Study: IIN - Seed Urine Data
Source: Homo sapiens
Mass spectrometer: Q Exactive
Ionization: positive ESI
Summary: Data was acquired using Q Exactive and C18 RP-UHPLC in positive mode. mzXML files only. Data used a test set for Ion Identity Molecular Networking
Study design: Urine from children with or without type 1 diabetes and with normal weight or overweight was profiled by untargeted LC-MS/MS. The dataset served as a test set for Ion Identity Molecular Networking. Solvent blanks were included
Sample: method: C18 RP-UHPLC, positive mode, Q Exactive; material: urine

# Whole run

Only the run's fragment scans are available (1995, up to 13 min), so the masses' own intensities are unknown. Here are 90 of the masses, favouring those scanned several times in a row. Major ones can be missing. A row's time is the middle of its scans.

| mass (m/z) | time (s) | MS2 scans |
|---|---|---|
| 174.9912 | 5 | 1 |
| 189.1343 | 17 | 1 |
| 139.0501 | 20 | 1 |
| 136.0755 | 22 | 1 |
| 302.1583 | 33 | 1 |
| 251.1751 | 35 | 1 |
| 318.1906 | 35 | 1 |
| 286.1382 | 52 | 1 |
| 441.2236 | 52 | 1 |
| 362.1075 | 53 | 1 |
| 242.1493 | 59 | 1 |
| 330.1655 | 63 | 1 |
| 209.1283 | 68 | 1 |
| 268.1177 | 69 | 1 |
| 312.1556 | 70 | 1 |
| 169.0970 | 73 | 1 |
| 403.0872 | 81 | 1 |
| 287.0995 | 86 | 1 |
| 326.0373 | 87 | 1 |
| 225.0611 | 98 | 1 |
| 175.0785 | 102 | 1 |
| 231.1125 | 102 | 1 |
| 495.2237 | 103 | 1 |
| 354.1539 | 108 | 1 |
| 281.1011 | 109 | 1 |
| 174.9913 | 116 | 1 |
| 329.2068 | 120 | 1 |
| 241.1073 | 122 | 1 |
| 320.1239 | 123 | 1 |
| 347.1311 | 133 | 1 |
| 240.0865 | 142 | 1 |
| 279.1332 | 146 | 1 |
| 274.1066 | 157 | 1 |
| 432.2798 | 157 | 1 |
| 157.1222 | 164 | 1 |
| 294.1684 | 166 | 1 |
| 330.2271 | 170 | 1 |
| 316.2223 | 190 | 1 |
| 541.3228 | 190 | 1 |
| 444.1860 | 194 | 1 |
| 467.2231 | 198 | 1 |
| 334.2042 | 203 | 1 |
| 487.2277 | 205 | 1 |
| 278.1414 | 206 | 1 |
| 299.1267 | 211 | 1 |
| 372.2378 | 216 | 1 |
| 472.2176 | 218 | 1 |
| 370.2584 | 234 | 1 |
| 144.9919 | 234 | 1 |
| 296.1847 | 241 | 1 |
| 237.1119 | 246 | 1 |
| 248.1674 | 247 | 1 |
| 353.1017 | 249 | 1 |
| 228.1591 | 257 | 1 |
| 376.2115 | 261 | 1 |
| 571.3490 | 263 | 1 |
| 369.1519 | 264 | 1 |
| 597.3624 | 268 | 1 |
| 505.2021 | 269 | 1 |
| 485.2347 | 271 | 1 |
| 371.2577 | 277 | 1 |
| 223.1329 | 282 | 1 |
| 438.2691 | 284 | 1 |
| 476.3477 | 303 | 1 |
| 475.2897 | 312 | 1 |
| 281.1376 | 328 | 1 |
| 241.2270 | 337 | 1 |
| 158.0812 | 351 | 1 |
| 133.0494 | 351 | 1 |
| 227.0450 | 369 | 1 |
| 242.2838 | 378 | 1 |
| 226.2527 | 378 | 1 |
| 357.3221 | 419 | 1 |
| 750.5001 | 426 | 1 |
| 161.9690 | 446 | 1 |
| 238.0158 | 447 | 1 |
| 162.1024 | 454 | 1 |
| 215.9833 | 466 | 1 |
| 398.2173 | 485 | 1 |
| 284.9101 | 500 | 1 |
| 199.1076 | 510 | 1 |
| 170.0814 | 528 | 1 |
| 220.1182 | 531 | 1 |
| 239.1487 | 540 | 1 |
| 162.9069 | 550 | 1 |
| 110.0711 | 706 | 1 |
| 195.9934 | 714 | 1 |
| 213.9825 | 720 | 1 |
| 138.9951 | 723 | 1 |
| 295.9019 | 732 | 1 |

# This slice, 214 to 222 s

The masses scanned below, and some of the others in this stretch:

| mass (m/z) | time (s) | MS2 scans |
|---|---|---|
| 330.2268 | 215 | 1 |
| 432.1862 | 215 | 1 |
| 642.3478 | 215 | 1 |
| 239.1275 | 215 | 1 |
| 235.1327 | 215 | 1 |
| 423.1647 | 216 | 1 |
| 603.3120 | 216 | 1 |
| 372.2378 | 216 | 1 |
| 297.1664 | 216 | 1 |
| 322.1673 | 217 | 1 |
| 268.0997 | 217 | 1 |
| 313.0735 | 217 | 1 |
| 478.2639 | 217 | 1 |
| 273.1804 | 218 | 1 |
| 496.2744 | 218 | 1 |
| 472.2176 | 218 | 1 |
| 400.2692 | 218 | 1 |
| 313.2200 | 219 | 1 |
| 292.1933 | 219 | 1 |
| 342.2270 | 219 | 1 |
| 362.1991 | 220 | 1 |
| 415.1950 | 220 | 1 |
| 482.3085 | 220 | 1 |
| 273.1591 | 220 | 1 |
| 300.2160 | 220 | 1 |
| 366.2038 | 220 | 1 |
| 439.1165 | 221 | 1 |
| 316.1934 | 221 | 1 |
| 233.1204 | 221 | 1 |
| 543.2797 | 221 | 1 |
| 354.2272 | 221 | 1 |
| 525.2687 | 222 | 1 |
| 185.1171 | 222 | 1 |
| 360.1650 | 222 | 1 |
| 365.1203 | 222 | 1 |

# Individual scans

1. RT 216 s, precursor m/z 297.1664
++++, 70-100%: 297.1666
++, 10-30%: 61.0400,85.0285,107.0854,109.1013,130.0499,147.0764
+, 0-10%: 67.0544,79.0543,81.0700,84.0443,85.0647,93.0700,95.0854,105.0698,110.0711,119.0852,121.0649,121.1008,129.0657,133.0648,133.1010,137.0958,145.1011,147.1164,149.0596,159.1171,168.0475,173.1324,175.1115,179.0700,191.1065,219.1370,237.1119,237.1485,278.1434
Tentative composition C14H26NaO5+. Another ion of the same compound would help confirm this.
Assigned peaks: 297.1666 C14H26NaO5+ precursor | 237.1485 C14H21O3+ | 219.1370 C14H19O2+ | 191.1065 C12H15O2+ | 175.1115 C12H15O+ | 173.1324 C13H17+ | 159.1171 C12H15+ | 149.0596 C9H9O2+ | 147.1164 C11H15+ | 145.1011 C11H13+ | 137.0958 C9H13O+ | 133.1010 C10H13+ | 133.0648 C9H9O+ | 121.1008 C9H13+ | 121.0649 C8H9O+ | 119.0852 C9H11+ | 109.1013 C8H13+ | 107.0854 C8H11+ | 105.0698 C8H9+ | 95.0854 C7H11+ | 93.0700 C7H9+ | 85.0647 C5H9O+ | 85.0285 C4H5O2+ | 81.0700 C6H9+ | 79.0543 C6H7+ | 67.0544 C5H7+

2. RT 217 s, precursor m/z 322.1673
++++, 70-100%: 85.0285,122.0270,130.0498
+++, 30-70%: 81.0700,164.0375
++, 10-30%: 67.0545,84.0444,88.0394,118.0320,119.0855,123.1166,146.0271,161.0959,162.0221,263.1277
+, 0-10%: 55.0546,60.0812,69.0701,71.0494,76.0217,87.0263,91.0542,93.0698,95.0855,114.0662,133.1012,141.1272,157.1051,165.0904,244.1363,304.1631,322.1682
Likely formula C14H27NO5S ([M+H]+, ion C14H28NO5S+). Class: Carboxylic acids and derivatives. This scan alone may not settle the call.
Possible structures for C14H27NO5S [M+H]+ (probability): CCCCCC(O)C(CCO)SCC(NC(C)=O)C(=O)O: 18% | something else: 82%
Assigned peaks: 322.1682 C14H28NO5S+ precursor | 164.0375 C5H10NO3S+ | 162.0221 C5H8NO3S+ | 161.0959 C11H13O+ | 157.1051 C9H17S+ | 146.0271 C5H8NO2S+ | 141.1272 C9H17O+ | 130.0498 C5H8NO3+ | 123.1166 C9H15+ | 122.0270 C3H8NO2S+ | 119.0855 C9H11+ | 118.0320 C4H8NOS+ | 91.0542 C7H7+ | 88.0394 C3H6NO2+ | 87.0263 C4H7S+ | 85.0285 C4H5O2+ | 84.0444 C4H6NO+ | 81.0700 C6H9+ | 76.0217 C2H6NS+ | 67.0545 C5H7+ | 60.0812 C3H10N+

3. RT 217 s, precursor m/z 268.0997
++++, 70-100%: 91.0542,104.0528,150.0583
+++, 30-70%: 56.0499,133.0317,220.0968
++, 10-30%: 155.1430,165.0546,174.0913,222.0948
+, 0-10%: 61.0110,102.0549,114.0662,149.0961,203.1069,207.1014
C13H17NO3S, [M+H]+, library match (level 2). SMILES CSCCC(NC(=O)Cc1ccccc1)C(=O)O.
Assigned peaks: 222.0948 C12H16NOS+ (CH2O2 lost) | 220.0968 C12H14NO3+ (CH4S lost) | 174.0913 C11H12NO+ (C2H6O2S lost) | 150.0583 C5H12NO2S+ | 133.0317 C5H9O2S+ | 104.0528 C4H10NS+ | 102.0549 C4H8NO2+ | 91.0542 C7H7+ benzyl/tropylium | 61.0110 C2H5S+ | 56.0499 C3H6N+

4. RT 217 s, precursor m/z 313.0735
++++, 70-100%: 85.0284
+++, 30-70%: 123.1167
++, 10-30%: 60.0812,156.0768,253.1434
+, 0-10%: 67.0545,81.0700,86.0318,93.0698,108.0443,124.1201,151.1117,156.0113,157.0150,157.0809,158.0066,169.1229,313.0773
Small ions: 156.0768 C6H10N3O2+, 151.1117 C10H15O+, 123.1167 C9H15+, 108.0443 C6H6NO+, 93.0698 C7H9+, 85.0284 C4H5O2+, 81.0700 C6H9+, 67.0545 C5H7+, 60.0812 C3H10N+. Possible markers: 85.0284 (the acylcarnitine marker). Formula: undetermined. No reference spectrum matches.

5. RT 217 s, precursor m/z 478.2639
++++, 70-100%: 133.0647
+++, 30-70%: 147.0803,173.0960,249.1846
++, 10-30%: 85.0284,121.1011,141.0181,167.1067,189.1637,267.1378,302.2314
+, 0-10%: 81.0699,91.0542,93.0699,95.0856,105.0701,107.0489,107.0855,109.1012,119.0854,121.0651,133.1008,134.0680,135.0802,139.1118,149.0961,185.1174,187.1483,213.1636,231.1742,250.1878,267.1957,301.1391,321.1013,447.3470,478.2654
Tentative composition C22H40NO10+.
Assigned peaks: 478.2654 C22H40NO10+ precursor | 302.2314 C16H32NO4+ | 267.1957 C16H27O3+ | 249.1846 C16H25O2+ | 231.1742 C16H23O+ | 213.1636 C16H21+ | 189.1637 C14H21+ | 185.1174 C10H17O3+ | 173.0960 C12H13O+ | 167.1067 C10H15O2+ | 149.0961 C10H13O+ | 147.0803 C10H11O+ | 141.0181 C6H5O4+ | 139.1118 C9H15O+ | 135.0802 C9H11O+ | 133.1008 C10H13+ | 133.0647 C9H9O+ | 121.1011 C9H13+ | 121.0651 C8H9O+ | 119.0854 C9H11+ | 109.1012 C8H13+ | 107.0855 C8H11+ | 107.0489 C7H7O+ | 105.0701 C8H9+ | 95.0856 C7H11+ | 93.0699 C7H9+ | 85.0284 C4H5O2+ | 81.0699 C6H9+

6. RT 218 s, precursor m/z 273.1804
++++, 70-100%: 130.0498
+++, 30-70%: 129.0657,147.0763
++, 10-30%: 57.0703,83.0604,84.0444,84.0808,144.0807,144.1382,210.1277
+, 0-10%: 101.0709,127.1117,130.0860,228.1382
[M+H]+ of C13H24N2O4; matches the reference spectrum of CCCCCCCC(=O)NC(CCC(N)=O)C(=O)O.
Assigned peaks: 147.0763 C5H11N2O3+ | 144.1382 C8H18NO+ | 130.0498 C5H8NO3+ | 129.0657 C5H9N2O2+ | 127.1117 C8H15O+ | 101.0709 C4H9N2O+ | 84.0444 C4H6NO+ | 83.0604 C4H7N2+ | 57.0703 C4H9+

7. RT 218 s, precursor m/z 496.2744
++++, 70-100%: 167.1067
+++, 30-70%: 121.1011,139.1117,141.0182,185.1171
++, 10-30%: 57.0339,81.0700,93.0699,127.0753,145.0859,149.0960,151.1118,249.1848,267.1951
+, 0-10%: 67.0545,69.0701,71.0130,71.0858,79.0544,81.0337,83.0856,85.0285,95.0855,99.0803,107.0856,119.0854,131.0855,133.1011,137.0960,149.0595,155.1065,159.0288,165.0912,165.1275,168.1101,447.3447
Likely formula C22H38O11 ([M+NH4]+, ion C22H42NO11+).
Assigned peaks: 267.1951 C16H27O3+ | 249.1848 C16H25O2+ | 185.1171 C10H17O3+ | 167.1067 C10H15O2+ | 159.0288 C6H7O5+ | 155.1065 C9H15O2+ | 151.1118 C10H15O+ | 149.0960 C10H13O+ | 145.0859 C7H13O3+ | 141.0182 C6H5O4+ | 139.1117 C9H15O+ | 137.0960 C9H13O+ | 133.1011 C10H13+ | 131.0855 C10H11+ | 127.0753 C7H11O2+ | 121.1011 C9H13+ | 107.0856 C8H11+ | 99.0803 C6H11O+ | 95.0855 C7H11+ | 93.0699 C7H9+ | 83.0856 C6H11+ | 81.0700 C6H9+ | 81.0337 C5H5O+ | 79.0544 C6H7+ | 71.0858 C5H11+ | 71.0130 C3H3O2+ | 57.0339 C3H5O+

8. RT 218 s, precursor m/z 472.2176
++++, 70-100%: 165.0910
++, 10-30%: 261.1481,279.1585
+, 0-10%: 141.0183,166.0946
[M+NH4]+ of C22H30O10; probably alpha-CEHC glucuronide, Cc1c(C)c2c(c(C)c1OC1OC(C(=O)O)C(O)C(O)C1O)CCC(C)(CCC(=O)O)O2 or a near isomer.
Possible structures for C22H30O10 [M+NH4]+ (probability): alpha-CEHC glucuronide, Cc1c(C)c2c(c(C)c1OC1OC(C(=O)O)C(O)C(O)C1O)CCC(C)(CCC(=O)O)O2: 36% | something else: 64%
Assigned peaks: 279.1585 C16H23O4+ | 261.1481 C16H21O3+ | 165.0910 C10H13O2+ | 141.0183 C6H5O4+

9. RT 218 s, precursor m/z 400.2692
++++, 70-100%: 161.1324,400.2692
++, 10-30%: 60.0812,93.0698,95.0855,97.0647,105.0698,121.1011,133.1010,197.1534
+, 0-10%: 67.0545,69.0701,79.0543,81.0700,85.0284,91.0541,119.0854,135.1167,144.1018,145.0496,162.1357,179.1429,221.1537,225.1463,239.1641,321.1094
A weak lead: CAR 14:2;O2, C21H37NO6, [M+H]+.
Assigned peaks: 400.2692 C21H38NO6+ precursor | 239.1641 C14H23O3+ | 221.1537 C14H21O2+ | 197.1534 C12H21O2+ | 179.1429 C12H19O+ | 161.1324 C12H17+ | 144.1018 C7H14NO2+ | 135.1167 C10H15+ | 133.1010 C10H13+ | 121.1011 C9H13+ | 119.0854 C9H11+ | 105.0698 C8H9+ | 97.0647 C6H9O+ | 95.0855 C7H11+ | 93.0698 C7H9+ | 91.0541 C7H7+ | 85.0284 C4H5O2+ | 81.0700 C6H9+ | 79.0543 C6H7+ | 67.0545 C5H7+ | 60.0812 C3H10N+

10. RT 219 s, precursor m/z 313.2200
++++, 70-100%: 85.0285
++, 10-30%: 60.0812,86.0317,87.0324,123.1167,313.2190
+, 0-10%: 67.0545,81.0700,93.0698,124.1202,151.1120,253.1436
A weak lead: CAR 10:2, C17H29NO4, [M+H]+. What was isolated is the M+1 isotope of that ion.

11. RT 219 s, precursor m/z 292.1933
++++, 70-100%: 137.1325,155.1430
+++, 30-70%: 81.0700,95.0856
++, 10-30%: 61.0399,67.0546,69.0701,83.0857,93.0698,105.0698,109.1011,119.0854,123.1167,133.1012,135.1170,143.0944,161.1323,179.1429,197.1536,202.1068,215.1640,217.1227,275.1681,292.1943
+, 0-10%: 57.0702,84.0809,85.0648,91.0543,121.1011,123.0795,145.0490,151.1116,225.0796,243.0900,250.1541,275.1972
Tentative composition C14H30NO3S+.
Assigned peaks: 292.1943 C14H30NO3S+ precursor | 275.1681 C14H27O3S+ (NH3 lost) | 215.1640 C12H23O3+ (C2H7NS lost) | 197.1536 C12H21O2+ | 179.1429 C12H19O+ | 161.1323 C12H17+ | 155.1430 C10H19O+ | 151.1116 C10H15O+ | 137.1325 C10H17+ | 135.1170 C10H15+ | 133.1012 C10H13+ | 123.1167 C9H15+ | 123.0795 C8H11O+ | 121.1011 C9H13+ | 119.0854 C9H11+ | 109.1011 C8H13+ | 105.0698 C8H9+ | 95.0856 C7H11+ | 93.0698 C7H9+ | 91.0543 C7H7+ | 85.0648 C5H9O+ | 84.0809 C5H10N+ | 83.0857 C6H11+ | 81.0700 C6H9+ | 69.0701 C5H9+ | 67.0546 C5H7+ | 57.0702 C4H9+

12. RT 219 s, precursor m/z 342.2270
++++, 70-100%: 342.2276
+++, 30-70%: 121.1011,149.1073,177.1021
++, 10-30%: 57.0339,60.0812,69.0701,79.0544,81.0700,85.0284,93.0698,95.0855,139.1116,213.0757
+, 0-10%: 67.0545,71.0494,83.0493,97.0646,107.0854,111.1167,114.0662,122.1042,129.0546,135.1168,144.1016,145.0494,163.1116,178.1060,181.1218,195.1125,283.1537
Fragments are those of a acylcarnitine. Mass fits CAR 11:2;O, C18H31NO5, as [M+H]+.
Assigned peaks: 342.2276 C18H32NO5+ precursor | 283.1537 C15H23O5+ (C3H9N lost) | 213.0757 C10H13O5+ | 181.1218 C11H17O2+ | 163.1116 C11H15O+ | 145.0494 C6H9O4+ | 144.1016 C7H14NO2+ | 139.1116 C9H15O+ | 135.1168 C10H15+ | 121.1011 C9H13+ | 111.1167 C8H15+ | 97.0646 C6H9O+ | 95.0855 C7H11+ | 93.0698 C7H9+ | 85.0284 C4H5O2+ | 81.0700 C6H9+ | 79.0544 C6H7+ | 71.0494 C4H7O+ | 69.0701 C5H9+ | 67.0545 C5H7+ | 60.0812 C3H10N+ | 57.0339 C3H5O+

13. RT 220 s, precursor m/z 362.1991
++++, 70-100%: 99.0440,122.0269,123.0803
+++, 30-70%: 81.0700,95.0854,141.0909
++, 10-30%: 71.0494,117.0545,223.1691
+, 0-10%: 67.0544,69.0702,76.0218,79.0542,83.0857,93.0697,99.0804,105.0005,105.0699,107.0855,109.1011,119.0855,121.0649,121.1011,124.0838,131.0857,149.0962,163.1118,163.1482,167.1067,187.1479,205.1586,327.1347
Tentative composition C17H32NO5S+.
Assigned peaks: 223.1691 C14H23O2+ | 205.1586 C14H21O+ | 187.1479 C14H19+ | 163.1482 C12H19+ | 149.0962 C10H13O+ | 141.0909 C8H13O2+ | 123.0803 C8H11O+ | 122.0269 C3H8NO2S+ | 121.1011 C9H13+ | 117.0545 C5H9O3+ | 109.1011 C8H13+ | 107.0855 C8H11+ | 105.0699 C8H9+ | 105.0005 C3H5O2S+ | 99.0804 C6H11O+ | 99.0440 C5H7O2+ | 95.0854 C7H11+ | 93.0697 C7H9+ | 83.0857 C6H11+ | 81.0700 C6H9+ | 79.0542 C6H7+ | 76.0218 C2H6NS+ | 71.0494 C4H7O+ | 69.0702 C5H9+ | 67.0544 C5H7+

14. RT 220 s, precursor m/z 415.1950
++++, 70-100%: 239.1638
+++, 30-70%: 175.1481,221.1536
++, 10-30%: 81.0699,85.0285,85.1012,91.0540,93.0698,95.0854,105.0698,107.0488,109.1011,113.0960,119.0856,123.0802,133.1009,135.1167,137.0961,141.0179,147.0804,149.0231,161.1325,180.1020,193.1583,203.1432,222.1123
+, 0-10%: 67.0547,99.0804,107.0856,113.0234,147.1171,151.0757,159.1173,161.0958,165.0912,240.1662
The ion is C20H31O9+.
Assigned peaks: 239.1638 C14H23O3+ | 221.1536 C14H21O2+ | 203.1432 C14H19O+ | 193.1583 C13H21O+ | 175.1481 C13H19+ | 165.0912 C10H13O2+ | 161.1325 C12H17+ | 161.0958 C11H13O+ | 159.1173 C12H15+ | 151.0757 C9H11O2+ | 149.0231 C8H5O3+ | 147.1171 C11H15+ | 147.0804 C10H11O+ | 141.0179 C6H5O4+ | 137.0961 C9H13O+ | 135.1167 C10H15+ | 133.1009 C10H13+ | 123.0802 C8H11O+ | 119.0856 C9H11+ | 113.0960 C7H13O+ | 113.0234 C5H5O3+ | 109.1011 C8H13+ | 107.0856 C8H11+ | 107.0488 C7H7O+ | 105.0698 C8H9+ | 99.0804 C6H11O+ | 95.0854 C7H11+ | 93.0698 C7H9+ | 91.0540 C7H7+ | 85.1012 C6H13+ | 85.0285 C4H5O2+ | 81.0699 C6H9+ | 67.0547 C5H7+

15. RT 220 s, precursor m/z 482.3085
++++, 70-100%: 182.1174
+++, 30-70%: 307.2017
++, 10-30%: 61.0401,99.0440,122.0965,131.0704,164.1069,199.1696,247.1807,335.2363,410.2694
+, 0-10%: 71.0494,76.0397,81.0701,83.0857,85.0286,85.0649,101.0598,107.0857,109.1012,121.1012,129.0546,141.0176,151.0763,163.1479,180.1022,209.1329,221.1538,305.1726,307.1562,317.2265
Small ions: 164.1069 C10H14NO+, 131.0704 C6H11O3+, 129.0546 C6H9O3+, 122.0965 C8H12N+, 99.0440 C5H7O2+, 81.0701 C6H9+, 71.0494 C4H7O+. Formula: undetermined. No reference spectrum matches.

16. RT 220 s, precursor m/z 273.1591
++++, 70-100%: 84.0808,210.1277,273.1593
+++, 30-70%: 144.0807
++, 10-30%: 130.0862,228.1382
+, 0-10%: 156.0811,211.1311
Likely formula C16H20N2O2 ([M+H]+, ion C16H21N2O2+).
Assigned peaks: 273.1593 C16H21N2O2+ precursor | 228.1382 C15H18NO+ (CH3NO lost) | 210.1277 C15H16N+ (CH5NO2 lost) | 144.0807 C10H10N+ | 130.0862 C6H12NO2+ | 84.0808 C5H10N+

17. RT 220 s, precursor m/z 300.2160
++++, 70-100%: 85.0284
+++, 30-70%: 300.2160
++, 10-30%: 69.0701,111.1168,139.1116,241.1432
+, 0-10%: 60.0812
Fragments are those of a acylcarnitine. Mass fits CAR 9:1, C16H29NO4, as [M+H]+.
Assigned peaks: 300.2160 C16H30NO4+ precursor | 241.1432 C13H21O4+ (C3H9N lost) | 139.1116 C9H15O+ | 111.1168 C8H15+ | 85.0284 C4H5O2+ | 69.0701 C5H9+ | 60.0812 C3H10N+

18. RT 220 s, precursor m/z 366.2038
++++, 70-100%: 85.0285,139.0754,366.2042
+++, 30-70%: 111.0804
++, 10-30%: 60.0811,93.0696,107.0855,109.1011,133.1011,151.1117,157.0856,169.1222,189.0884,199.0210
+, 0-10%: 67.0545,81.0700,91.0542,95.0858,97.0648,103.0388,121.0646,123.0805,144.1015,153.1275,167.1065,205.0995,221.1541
Small ions: 169.1222 C10H17O2+, 151.1117 C10H15O+, 133.1011 C10H13+, 121.0646 C8H9O+, 111.0804 C7H11O+, 109.1011 C8H13+, 107.0855 C8H11+, 95.0858 C7H11+, 93.0696 C7H9+, 91.0542 C7H7+, 85.0285 C4H5O2+, 81.0700 C6H9+, 67.0545 C5H7+, 60.0811 C3H10N+. Possible markers: 85.0285 (the acylcarnitine marker). Formula: undetermined. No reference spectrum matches.

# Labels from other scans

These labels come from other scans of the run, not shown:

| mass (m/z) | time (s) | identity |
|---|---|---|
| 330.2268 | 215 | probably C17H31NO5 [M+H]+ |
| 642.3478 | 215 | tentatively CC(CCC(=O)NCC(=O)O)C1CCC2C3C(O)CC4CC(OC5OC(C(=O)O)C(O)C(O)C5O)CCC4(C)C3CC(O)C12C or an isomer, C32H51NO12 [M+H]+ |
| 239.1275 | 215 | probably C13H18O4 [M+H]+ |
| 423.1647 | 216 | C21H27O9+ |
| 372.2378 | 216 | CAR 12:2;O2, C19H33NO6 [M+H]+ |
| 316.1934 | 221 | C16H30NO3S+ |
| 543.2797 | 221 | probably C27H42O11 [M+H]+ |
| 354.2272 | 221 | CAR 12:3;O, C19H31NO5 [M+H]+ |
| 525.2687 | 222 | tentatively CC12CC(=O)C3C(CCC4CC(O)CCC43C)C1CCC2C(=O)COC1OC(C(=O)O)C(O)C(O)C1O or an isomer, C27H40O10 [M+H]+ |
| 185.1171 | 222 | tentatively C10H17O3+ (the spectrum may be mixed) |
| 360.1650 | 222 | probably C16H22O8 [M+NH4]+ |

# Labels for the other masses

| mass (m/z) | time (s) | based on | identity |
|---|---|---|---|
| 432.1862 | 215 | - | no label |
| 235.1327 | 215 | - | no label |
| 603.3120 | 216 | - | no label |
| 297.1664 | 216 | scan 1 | tentatively C14H26NaO5+ |
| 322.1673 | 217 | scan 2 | probably C14H27NO5S [M+H]+ |
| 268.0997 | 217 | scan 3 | putatively CSCCC(NC(=O)Cc1ccccc1)C(=O)O, C13H17NO3S [M+H]+ |
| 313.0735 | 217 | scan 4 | no label |
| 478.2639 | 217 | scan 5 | tentatively C22H40NO10+ |
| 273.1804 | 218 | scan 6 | putatively CCCCCCCC(=O)NC(CCC(N)=O)C(=O)O, C13H24N2O4 [M+H]+ |
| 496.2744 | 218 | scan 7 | probably C22H38O11 [M+NH4]+ |
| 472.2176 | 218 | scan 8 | likely alpha-CEHC glucuronide or an isomer, C22H30O10 [M+NH4]+ |
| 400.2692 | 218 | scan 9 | tentatively CAR 14:2;O2, C21H37NO6 [M+H]+ |
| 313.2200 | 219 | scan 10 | perhaps an isotope peak of C17H30NO4+ |
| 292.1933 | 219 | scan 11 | tentatively C14H30NO3S+ |
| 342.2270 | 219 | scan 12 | CAR 11:2;O, C18H31NO5 [M+H]+ |
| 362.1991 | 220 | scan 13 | tentatively C17H32NO5S+ |
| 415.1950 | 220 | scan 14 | C20H31O9+ |
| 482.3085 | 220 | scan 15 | no label |
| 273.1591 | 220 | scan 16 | probably C16H20N2O2 [M+H]+ |
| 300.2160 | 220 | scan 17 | CAR 9:1, C16H29NO4 [M+H]+ |
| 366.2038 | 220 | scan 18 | no label |
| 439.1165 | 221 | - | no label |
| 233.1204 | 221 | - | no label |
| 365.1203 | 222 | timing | probably [M+Na]+ of the molecule that gives 360.1650 (C16H22O8) |

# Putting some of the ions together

- At 222 s, 2 masses probably come from one molecule, C16H22O8: 360.1650 [M+NH4]+ and 365.1203 [M+Na]+.